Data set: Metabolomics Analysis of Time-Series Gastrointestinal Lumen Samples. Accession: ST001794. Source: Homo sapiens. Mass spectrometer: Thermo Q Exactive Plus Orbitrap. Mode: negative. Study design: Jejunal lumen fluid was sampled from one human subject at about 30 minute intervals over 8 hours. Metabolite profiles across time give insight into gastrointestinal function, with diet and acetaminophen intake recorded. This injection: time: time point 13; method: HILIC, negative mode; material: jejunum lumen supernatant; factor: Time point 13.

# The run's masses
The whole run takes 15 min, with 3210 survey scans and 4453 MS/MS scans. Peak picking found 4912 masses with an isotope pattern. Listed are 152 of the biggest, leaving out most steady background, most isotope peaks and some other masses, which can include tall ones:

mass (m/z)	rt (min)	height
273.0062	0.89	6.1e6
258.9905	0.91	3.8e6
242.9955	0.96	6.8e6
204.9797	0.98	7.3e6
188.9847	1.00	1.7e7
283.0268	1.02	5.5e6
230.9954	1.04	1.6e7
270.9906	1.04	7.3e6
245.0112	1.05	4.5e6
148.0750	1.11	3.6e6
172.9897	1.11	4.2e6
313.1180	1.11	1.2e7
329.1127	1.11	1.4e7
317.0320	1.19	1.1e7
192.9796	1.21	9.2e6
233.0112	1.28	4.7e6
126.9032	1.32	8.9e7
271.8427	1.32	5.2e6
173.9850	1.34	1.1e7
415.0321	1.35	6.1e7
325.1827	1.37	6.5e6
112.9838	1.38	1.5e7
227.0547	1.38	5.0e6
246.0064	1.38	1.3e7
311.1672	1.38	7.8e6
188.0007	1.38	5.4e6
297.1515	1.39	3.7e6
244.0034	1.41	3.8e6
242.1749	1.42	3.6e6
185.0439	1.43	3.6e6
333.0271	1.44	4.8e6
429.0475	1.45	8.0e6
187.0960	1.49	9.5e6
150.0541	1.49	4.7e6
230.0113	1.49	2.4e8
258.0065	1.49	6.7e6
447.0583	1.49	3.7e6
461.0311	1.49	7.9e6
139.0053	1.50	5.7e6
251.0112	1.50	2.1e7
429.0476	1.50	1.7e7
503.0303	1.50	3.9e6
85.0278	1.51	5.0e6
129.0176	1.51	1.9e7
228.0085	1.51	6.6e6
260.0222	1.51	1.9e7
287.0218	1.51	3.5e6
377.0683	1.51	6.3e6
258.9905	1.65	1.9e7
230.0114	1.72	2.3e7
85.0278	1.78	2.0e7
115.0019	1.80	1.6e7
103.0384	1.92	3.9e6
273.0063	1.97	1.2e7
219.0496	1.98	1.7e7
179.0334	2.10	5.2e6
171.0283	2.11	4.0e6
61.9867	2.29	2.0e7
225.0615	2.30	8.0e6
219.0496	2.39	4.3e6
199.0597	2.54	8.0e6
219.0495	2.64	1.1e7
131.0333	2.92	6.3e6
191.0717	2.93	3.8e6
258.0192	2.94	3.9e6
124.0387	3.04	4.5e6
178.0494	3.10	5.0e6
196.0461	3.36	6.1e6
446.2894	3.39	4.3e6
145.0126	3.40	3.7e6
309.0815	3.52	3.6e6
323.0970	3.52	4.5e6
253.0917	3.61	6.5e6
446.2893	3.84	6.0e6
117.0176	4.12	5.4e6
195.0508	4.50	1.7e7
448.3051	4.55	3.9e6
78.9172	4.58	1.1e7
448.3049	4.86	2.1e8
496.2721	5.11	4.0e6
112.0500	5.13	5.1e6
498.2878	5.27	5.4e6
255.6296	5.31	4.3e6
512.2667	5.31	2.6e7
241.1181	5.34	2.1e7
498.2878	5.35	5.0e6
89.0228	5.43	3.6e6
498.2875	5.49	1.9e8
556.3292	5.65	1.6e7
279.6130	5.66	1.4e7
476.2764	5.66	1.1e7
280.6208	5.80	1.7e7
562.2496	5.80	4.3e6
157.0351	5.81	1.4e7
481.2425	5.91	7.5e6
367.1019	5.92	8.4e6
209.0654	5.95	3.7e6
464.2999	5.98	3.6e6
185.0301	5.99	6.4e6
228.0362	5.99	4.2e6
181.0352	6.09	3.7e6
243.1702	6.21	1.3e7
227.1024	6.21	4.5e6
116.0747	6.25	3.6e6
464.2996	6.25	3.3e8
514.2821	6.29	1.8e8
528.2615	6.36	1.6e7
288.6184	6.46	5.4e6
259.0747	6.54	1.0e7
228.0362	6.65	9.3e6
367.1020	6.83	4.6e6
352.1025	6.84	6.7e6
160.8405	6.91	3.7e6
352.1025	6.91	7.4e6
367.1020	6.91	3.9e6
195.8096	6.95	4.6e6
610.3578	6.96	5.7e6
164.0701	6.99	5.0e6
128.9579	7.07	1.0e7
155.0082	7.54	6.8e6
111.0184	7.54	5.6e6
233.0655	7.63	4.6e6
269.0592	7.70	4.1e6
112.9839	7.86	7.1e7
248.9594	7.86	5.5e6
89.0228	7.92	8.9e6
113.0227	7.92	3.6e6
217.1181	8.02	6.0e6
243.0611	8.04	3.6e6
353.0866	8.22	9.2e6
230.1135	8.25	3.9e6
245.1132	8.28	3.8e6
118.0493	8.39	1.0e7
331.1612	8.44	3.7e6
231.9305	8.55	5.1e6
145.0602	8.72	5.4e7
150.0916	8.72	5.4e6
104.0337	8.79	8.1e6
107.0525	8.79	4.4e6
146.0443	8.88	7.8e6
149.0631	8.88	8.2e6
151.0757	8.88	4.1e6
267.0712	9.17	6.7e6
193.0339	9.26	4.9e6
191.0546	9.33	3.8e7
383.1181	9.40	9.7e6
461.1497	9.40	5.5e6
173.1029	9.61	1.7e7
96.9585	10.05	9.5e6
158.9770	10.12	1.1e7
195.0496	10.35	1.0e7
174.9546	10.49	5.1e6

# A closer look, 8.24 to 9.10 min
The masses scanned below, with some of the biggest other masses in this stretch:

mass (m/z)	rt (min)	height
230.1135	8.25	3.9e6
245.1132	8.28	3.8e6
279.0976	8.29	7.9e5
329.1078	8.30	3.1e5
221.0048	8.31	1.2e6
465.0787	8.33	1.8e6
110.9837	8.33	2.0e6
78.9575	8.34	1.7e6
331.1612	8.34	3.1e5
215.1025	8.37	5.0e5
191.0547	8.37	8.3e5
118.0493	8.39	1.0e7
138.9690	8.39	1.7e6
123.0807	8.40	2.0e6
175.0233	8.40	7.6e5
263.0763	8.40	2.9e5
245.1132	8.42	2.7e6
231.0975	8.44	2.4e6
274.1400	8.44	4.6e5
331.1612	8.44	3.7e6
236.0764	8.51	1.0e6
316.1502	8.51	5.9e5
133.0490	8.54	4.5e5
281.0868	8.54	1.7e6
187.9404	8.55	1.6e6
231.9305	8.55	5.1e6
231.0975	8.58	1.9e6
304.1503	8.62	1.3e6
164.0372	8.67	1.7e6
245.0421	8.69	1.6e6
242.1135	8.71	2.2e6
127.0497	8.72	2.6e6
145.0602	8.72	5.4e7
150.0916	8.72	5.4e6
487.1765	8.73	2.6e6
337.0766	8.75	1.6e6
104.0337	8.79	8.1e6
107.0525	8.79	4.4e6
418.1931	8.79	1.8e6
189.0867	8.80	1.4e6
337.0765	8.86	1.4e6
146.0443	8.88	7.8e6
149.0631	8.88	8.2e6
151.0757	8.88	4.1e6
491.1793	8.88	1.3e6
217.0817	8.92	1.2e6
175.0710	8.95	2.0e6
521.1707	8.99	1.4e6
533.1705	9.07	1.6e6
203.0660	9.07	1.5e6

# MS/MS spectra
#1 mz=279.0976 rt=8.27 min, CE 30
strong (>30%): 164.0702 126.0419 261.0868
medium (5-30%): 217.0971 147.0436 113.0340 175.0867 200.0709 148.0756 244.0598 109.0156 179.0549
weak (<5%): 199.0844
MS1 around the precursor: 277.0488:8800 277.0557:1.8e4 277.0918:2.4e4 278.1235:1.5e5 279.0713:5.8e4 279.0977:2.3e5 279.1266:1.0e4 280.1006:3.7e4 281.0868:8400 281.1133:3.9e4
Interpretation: Level 2: Asp-Phe | C13H16N2O5 | [M-H]- | NC(CC(=O)O)C(=O)NC(Cc1ccccc1)C(=O)O. Belongs to Carboxylic acids and derivatives.
Fragment ions: 113.0340 C4H5N2O2-; 147.0436 C9H7O2- (piece *C(Cc1ccccc1)C(=O)O); 148.0756 C9H10NO-; 164.0702 C9H10NO2- (piece *NC(Cc1ccccc1)C(=O)O); 175.0867 C10H11N2O-; 199.0844 C12H11N2O- (loss of CH4O4); 200.0709 C12H10NO2- (loss of CH5NO3); 217.0971 C12H13N2O2- (loss of CH2O3); 244.0598 C13H10NO4- (loss of H2O + NH3); 261.0868 C13H13N2O4- (loss of H2O)

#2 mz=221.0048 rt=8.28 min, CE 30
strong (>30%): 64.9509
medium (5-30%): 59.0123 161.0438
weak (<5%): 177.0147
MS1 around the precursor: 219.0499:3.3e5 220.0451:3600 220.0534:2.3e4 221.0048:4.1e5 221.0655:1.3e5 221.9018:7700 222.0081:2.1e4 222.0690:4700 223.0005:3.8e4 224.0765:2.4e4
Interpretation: Reads as inorganic or metal-containing ion. Confidence 0.80.

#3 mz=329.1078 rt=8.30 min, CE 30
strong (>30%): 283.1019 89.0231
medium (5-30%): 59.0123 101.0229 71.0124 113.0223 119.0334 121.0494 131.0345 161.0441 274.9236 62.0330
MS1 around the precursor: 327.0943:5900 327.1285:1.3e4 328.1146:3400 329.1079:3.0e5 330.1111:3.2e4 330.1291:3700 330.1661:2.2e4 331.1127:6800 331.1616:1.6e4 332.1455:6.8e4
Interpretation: Composition C11H21O11-; not identified further. Confidence 1.00.
Fragment ions: 59.0123 C2H3O2-; 71.0124 C3H3O2-; 89.0231 C3H5O3-; 101.0229 C4H5O3-; 113.0223 C5H5O3-; 119.0334 C4H7O4-; 121.0494 C4H9O4-; 131.0345 C5H7O4-; 161.0441 C6H9O5-; 283.1019 C10H19O9- (loss of CH2O2)

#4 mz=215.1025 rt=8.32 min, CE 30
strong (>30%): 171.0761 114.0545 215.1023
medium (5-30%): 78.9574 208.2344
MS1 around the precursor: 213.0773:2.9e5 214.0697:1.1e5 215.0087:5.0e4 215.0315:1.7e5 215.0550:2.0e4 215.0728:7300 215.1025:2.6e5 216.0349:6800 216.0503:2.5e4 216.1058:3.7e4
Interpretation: Likely H-thr-pro-oh, CC(O)C(N)C(=O)N1CCCC1C(=O)O or a close isomer (C9H16N2O4, [M-H]-). Confidence 0.80. The spectrum may be mixed.
Fragment ions: 114.0545 C5H8NO2-; 171.0761 C7H11N2O3- (loss of C2H4O); 215.1023 C9H15N2O4- precursor

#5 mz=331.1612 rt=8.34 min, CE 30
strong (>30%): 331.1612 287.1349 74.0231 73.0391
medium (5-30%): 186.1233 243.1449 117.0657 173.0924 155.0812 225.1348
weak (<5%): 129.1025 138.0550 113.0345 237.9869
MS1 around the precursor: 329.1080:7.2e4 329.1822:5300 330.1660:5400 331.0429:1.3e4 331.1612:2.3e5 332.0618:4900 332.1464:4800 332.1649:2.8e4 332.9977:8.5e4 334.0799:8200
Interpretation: Ion C13H23N4O6-, likely [M-H]- of C13H24N4O6; structure open. Confidence 0.98. Class: Polypeptides.
Fragment ions: 73.0391 C2H5N2O-; 74.0231 C2H4NO2-; 113.0345 C4H5N2O2-; 117.0657 C4H9N2O2-; 129.1025 C6H13N2O-; 138.0550 C7H8NO2-; 155.0812 C7H11N2O2-; 173.0924 C7H13N2O3-; 186.1233 C8H16N3O2-; 331.1612 C13H23N4O6- precursor

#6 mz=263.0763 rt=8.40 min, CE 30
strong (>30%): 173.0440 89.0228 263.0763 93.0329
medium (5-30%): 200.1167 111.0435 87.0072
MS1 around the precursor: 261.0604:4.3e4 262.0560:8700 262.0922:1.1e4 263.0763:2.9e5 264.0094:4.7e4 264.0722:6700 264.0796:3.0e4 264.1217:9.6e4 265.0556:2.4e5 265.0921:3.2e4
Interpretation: Tentative composition C10H15O8-. Confidence 0.71.
Fragment ions: 87.0072 C3H3O3-; 89.0228 C3H5O3-; 93.0329 C6H5O-; 111.0435 C6H7O2-; 173.0440 C7H9O5- (loss of C3H6O3); 263.0763 C10H15O8- precursor

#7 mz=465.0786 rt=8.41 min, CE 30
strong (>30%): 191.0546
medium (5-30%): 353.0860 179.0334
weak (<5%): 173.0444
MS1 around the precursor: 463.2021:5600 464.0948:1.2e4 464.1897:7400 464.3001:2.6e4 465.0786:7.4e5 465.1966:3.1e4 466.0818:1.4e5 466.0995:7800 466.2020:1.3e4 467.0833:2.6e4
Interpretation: Ranked ion formulas (unconfirmed): C17H22O13P- 0.72. Top candidate: [M-H]- of C17H23O13P. Assuming C17H22O13P-: peaks explained: 353.0860 C16H17O9-, 191.0546 C7H11O6-, 179.0334 C9H7O4-, 173.0444 C7H9O5-. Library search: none.

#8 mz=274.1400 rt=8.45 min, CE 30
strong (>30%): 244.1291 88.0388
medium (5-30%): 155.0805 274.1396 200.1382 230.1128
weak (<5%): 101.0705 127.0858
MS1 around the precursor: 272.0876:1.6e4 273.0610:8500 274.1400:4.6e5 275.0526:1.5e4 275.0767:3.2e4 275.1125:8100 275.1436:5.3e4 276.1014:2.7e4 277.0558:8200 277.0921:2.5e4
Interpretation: [M-H]- of C11H21N3O5; a weak lead is Val-Ser-Ala, CC(NC(=O)C(CO)NC(=O)C(N)C(C)C)C(=O)O or something close to it. Confidence 0.52. Class: Polypeptides.
Fragment ions: 88.0388 C3H6NO2-; 101.0705 C4H9N2O-; 127.0858 C6H11N2O-; 155.0805 C7H11N2O2-; 200.1382 C9H18N3O2- (loss of C2H2O3); 230.1128 C9H16N3O4- (loss of C2H4O); 244.1291 C10H18N3O4- (loss of CH2O); 274.1396 C11H20N3O5- precursor

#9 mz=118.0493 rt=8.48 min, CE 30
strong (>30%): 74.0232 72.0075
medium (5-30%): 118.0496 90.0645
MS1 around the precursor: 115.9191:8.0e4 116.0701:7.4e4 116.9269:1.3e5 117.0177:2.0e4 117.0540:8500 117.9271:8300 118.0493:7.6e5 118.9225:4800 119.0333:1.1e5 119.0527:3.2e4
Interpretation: Ion C4H8NO3-, likely [M-H]- of C4H9NO3; structure open. This scan alone may not settle the call. Confidence 0.84.
Fragment ions: 72.0075 C2H2NO2- (loss of C2H6O); 74.0232 C2H4NO2- (loss of C2H4O); 118.0496 C4H8NO3- precursor
Structure candidates for C4H9NO3 [M-H]-, most likely first: threonine, CC(O)C(N)C(=O)O (8%); 2,3-dihydroxybutanamide, CC(O)C(O)C(N)=O (7%); O-methylserine, COCC(N)C(=O)O (4%); something else (81%)

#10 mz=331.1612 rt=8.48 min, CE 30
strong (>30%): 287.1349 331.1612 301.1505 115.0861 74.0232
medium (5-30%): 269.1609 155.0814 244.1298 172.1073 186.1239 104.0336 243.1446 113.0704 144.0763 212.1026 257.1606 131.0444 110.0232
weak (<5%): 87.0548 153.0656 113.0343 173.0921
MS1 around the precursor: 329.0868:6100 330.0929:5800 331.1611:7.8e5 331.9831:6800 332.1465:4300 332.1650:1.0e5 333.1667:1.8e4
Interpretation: Ion C13H23N4O6-, likely [M-H]- of C13H24N4O6; structure open. Confidence 0.92.
Fragment ions: 74.0232 C2H4NO2-; 87.0548 C3H7N2O-; 104.0336 C3H6NO3-; 110.0232 C5H4NO2-; 113.0343 C4H5N2O2-; 113.0704 C5H9N2O-; 115.0861 C5H11N2O-; 131.0444 C4H7N2O3-; 144.0763 C5H10N3O2-; 153.0656 C7H9N2O2-; 155.0814 C7H11N2O2-; 172.1073 C7H14N3O2-; 173.0921 C7H13N2O3-; 186.1239 C8H16N3O2-; 212.1026 C9H14N3O3-; 243.1446 C10H19N4O3- (loss of C3H4O3); 269.1609 C12H21N4O3- (loss of CH2O3); 301.1505 C12H21N4O5- (loss of CH2O); 331.1612 C13H23N4O6- precursor
Structure candidates for C13H24N4O6 [M-H]-, most likely first: CC(NC(=O)CNC(=O)C(N)C(C)C)C(=O)NC(CO)C(=O)O (in silico) (22%); something else (78%)

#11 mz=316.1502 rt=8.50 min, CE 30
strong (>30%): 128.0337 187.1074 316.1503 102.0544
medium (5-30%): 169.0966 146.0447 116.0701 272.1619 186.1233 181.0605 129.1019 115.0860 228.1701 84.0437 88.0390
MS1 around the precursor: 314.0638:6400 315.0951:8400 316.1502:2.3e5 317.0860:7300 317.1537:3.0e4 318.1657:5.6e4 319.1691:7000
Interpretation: Ion C13H22N3O6-, likely [M-H]- of C13H23N3O6; structure open. Confidence 0.97.
Fragment ions: 84.0437 C4H6NO-; 88.0390 C3H6NO2-; 102.0544 C4H8NO2-; 115.0860 C5H11N2O-; 116.0701 C5H10NO2-; 128.0337 C5H6NO3-; 129.1019 C6H13N2O-; 146.0447 C5H8NO4-; 169.0966 C8H13N2O2-; 181.0605 C8H9N2O3-; 186.1233 C8H16N3O2-; 187.1074 C8H15N2O3-; 228.1701 C11H22N3O2- (loss of C2O4); 316.1503 C13H22N3O6- precursor
Structure candidates for C13H23N3O6 [M-H]-, most likely first: Ala-Val-Glu, CC(N)C(=O)NC(C(=O)NC(CCC(=O)O)C(=O)O)C(C)C (46%); something else (54%)

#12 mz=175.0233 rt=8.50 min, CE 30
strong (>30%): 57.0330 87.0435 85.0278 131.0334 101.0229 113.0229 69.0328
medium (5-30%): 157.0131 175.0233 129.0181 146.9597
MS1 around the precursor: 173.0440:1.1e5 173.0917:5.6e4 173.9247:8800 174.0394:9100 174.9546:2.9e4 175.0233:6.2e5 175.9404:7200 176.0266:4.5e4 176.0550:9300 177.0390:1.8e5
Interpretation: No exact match. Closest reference: 2-Hydroxyglutaric acid, O=C(O)CCC(O)C(=O)O ([M-H]- 147.0299), shifted by +27.9949 (+CO). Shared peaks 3, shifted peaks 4. So [M-H]- of C6H8O6. The formula is firmer than the structure.
Fragment ions: 57.0330 C3H5O-; 69.0328 C4H5O-; 85.0278 C4H5O2- (loss of C2H2O4); 87.0435 C4H7O2- (loss of C2O4); 101.0229 C4H5O3- (loss of C2H2O3); 113.0229 C5H5O3- (loss of CH2O3); 129.0181 C5H5O4- (loss of CH2O2); 131.0334 C5H7O4- (loss of CO2); 157.0131 C6H5O5- (loss of H2O); 175.0233 C6H7O6- precursor

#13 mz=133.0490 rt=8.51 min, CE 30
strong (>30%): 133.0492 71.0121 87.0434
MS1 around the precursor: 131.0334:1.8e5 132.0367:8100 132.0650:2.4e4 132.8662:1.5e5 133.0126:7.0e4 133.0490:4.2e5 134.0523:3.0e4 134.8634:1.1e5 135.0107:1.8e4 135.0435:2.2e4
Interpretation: Composition C5H9O4-; not identified further. Confidence 0.91.
Fragment ions: 71.0121 C3H3O2- (loss of C2H6O2); 87.0434 C4H7O2- (loss of CH2O2); 133.0492 C5H9O4- precursor

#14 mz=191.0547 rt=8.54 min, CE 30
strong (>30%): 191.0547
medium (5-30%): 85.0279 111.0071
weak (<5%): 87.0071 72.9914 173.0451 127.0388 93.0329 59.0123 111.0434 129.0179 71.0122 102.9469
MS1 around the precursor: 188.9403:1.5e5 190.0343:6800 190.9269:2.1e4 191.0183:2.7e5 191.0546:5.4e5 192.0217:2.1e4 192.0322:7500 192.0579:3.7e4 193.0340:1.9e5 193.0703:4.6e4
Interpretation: Tentative: Quinic acid (C7H12O6, [M-H]-), O=C(O)C1(O)CC(O)C(O)C(O)C1, or a close isomer. Class: Organooxygen compounds.
Fragment ions: 59.0123 C2H3O2-; 71.0122 C3H3O2-; 85.0279 C4H5O2-; 87.0071 C3H3O3-; 93.0329 C6H5O-; 111.0434 C6H7O2- (loss of CH4O4); 127.0388 C6H7O3- (loss of CH2O2 + H2O); 173.0451 C7H9O5- (loss of H2O); 191.0547 C7H11O6- precursor

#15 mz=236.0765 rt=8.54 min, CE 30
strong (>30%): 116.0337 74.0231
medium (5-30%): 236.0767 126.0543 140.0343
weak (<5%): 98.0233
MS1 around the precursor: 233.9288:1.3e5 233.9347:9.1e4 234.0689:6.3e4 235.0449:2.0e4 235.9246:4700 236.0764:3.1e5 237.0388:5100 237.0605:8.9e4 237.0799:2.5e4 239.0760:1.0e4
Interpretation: Ion C8H14NO7-, likely [M-H]- of C8H15NO7; structure open. Confidence 0.99. Class: Carboxylic acids and derivatives.
Fragment ions: 74.0231 C2H4NO2-; 98.0233 C4H4NO2-; 116.0337 C4H6NO3-; 126.0543 C6H8NO2-; 140.0343 C6H6NO3-; 236.0767 C8H14NO7- precursor
Structure candidates for C8H15NO7 [M-H]-, most likely first: N-acetyl-glucosaminic acid, CC(=O)NC(C(=O)O)C(O)C(O)C(O)CO (37%); NC(C(=O)O)C1OC(CO)C(O)C(O)C1O (7%); O=C(O)CNC1OC(CO)C(O)C(O)C1O (7%); something else (49%)

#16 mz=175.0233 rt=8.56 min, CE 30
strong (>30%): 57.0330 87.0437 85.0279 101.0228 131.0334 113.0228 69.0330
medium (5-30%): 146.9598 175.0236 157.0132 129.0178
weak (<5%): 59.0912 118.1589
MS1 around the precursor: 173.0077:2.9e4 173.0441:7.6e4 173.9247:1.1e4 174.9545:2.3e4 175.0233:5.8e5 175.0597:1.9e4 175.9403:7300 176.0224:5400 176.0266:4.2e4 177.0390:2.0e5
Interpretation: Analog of 2-Hydroxyglutaric acid (O=C(O)CCC(O)C(=O)O); mass difference +27.9949, +CO. (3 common, 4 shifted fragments) So [M-H]- of C6H8O6. The scaffold is a hypothesis.
Fragment ions: 57.0330 C3H5O-; 69.0330 C4H5O-; 85.0279 C4H5O2- (loss of C2H2O4); 87.0437 C4H7O2- (loss of C2O4); 101.0228 C4H5O3- (loss of C2H2O3); 113.0228 C5H5O3- (loss of CH2O3); 129.0178 C5H5O4- (loss of CH2O2); 131.0334 C5H7O4- (loss of CO2); 157.0132 C6H5O5- (loss of H2O); 175.0236 C6H7O6- precursor

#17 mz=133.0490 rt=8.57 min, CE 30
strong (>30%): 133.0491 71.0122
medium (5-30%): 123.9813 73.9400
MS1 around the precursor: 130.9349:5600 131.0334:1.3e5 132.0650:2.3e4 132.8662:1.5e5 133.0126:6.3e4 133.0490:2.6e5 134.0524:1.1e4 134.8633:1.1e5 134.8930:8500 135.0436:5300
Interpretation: Tentative composition C5H9O4-. This scan alone may not settle the call. Confidence 0.88.
Fragment ions: 71.0122 C3H3O2- (loss of C2H6O2); 133.0491 C5H9O4- precursor

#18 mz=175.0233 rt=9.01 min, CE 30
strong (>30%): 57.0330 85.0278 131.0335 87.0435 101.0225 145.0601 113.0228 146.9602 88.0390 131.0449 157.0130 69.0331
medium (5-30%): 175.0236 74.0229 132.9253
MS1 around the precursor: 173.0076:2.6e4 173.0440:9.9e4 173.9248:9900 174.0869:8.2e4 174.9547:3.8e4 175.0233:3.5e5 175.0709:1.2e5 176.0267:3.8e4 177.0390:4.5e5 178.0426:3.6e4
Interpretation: Composition C6H7O6-; not identified further. May be an in-source fragment. Confidence 0.92.
Fragment ions: 57.0330 C3H5O-; 69.0331 C4H5O-; 85.0278 C4H5O2- (loss of C2H2O4); 87.0435 C4H7O2- (loss of C2O4); 101.0225 C4H5O3- (loss of C2H2O3); 113.0228 C5H5O3- (loss of CH2O3); 131.0335 C5H7O4- (loss of CO2); 157.0130 C6H5O5- (loss of H2O); 175.0236 C6H7O6- precursor

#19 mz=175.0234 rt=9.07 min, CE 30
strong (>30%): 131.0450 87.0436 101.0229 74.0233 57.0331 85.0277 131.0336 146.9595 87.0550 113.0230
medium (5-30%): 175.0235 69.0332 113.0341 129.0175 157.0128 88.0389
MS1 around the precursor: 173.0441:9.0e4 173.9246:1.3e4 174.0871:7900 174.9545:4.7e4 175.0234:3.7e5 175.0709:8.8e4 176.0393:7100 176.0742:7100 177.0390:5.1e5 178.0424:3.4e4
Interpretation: Tentative composition C6H7O6-. This scan alone may not settle the call. Confidence 0.71.
Fragment ions: 57.0331 C3H5O-; 69.0332 C4H5O-; 85.0277 C4H5O2- (loss of C2H2O4); 87.0436 C4H7O2- (loss of C2O4); 101.0229 C4H5O3- (loss of C2H2O3); 113.0230 C5H5O3- (loss of CH2O3); 129.0175 C5H5O4- (loss of CH2O2); 131.0336 C5H7O4- (loss of CO2); 157.0128 C6H5O5- (loss of H2O); 175.0235 C6H7O6- precursor

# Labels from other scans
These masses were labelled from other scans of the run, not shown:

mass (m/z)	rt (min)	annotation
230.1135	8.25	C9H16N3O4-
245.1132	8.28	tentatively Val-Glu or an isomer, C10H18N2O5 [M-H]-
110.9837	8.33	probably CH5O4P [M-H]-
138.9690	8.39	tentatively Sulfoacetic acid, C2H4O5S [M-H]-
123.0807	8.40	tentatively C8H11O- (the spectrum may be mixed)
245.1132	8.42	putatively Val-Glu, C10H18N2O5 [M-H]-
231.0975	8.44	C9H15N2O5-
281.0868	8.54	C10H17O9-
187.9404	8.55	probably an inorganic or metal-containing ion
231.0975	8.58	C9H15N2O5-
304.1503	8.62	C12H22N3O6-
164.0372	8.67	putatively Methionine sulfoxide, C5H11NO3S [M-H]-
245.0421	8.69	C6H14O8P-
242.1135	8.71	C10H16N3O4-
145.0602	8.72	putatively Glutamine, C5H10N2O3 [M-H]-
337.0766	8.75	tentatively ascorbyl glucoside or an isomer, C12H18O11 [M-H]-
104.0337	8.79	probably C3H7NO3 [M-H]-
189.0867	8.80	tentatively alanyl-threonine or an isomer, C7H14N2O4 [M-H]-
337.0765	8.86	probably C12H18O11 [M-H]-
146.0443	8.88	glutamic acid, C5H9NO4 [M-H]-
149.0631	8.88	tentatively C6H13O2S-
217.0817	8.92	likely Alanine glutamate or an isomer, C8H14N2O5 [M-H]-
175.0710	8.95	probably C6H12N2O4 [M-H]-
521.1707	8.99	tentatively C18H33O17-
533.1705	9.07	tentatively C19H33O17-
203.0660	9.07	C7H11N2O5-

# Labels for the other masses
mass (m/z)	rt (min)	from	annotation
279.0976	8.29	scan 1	putatively Asp-Phe, C13H16N2O5 [M-H]-
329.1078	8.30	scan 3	C11H21O11-
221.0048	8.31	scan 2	probably an inorganic or metal-containing ion
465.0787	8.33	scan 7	not assigned
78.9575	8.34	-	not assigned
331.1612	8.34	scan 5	probably C13H24N4O6 [M-H]-
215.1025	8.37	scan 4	likely H-thr-pro-oh or an isomer, C9H16N2O4 [M-H]- (the spectrum may be mixed)
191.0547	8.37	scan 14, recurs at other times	tentatively Quinic acid or an isomer, C7H12O6 [M-H]- (perhaps background, or a peak's tail)
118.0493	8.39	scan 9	probably C4H9NO3 [M-H]-
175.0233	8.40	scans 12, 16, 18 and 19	probably C6H8O6 [M-H]-
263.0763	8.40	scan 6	tentatively C10H15O8-
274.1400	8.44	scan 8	tentatively Val-Ser-Ala or an isomer, C11H21N3O5 [M-H]-
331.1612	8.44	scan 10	probably C13H24N4O6 [M-H]-
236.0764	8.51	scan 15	probably C8H15NO7 [M-H]-
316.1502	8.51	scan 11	probably C13H23N3O6 [M-H]-
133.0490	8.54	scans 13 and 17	C5H9O4-
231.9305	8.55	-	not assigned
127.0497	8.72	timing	probably [M-H-H2O]- of the molecule that gives 145.0602 (putatively Glutamine)
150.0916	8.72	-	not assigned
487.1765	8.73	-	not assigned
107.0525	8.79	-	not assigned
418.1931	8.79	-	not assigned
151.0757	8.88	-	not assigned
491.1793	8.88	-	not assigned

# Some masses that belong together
- At 8.72 min, 2 masses probably come from one molecule, putatively Glutamine (C5H10N2O3): 145.0602 [M-H]- and 127.0497 [M-H-H2O]-.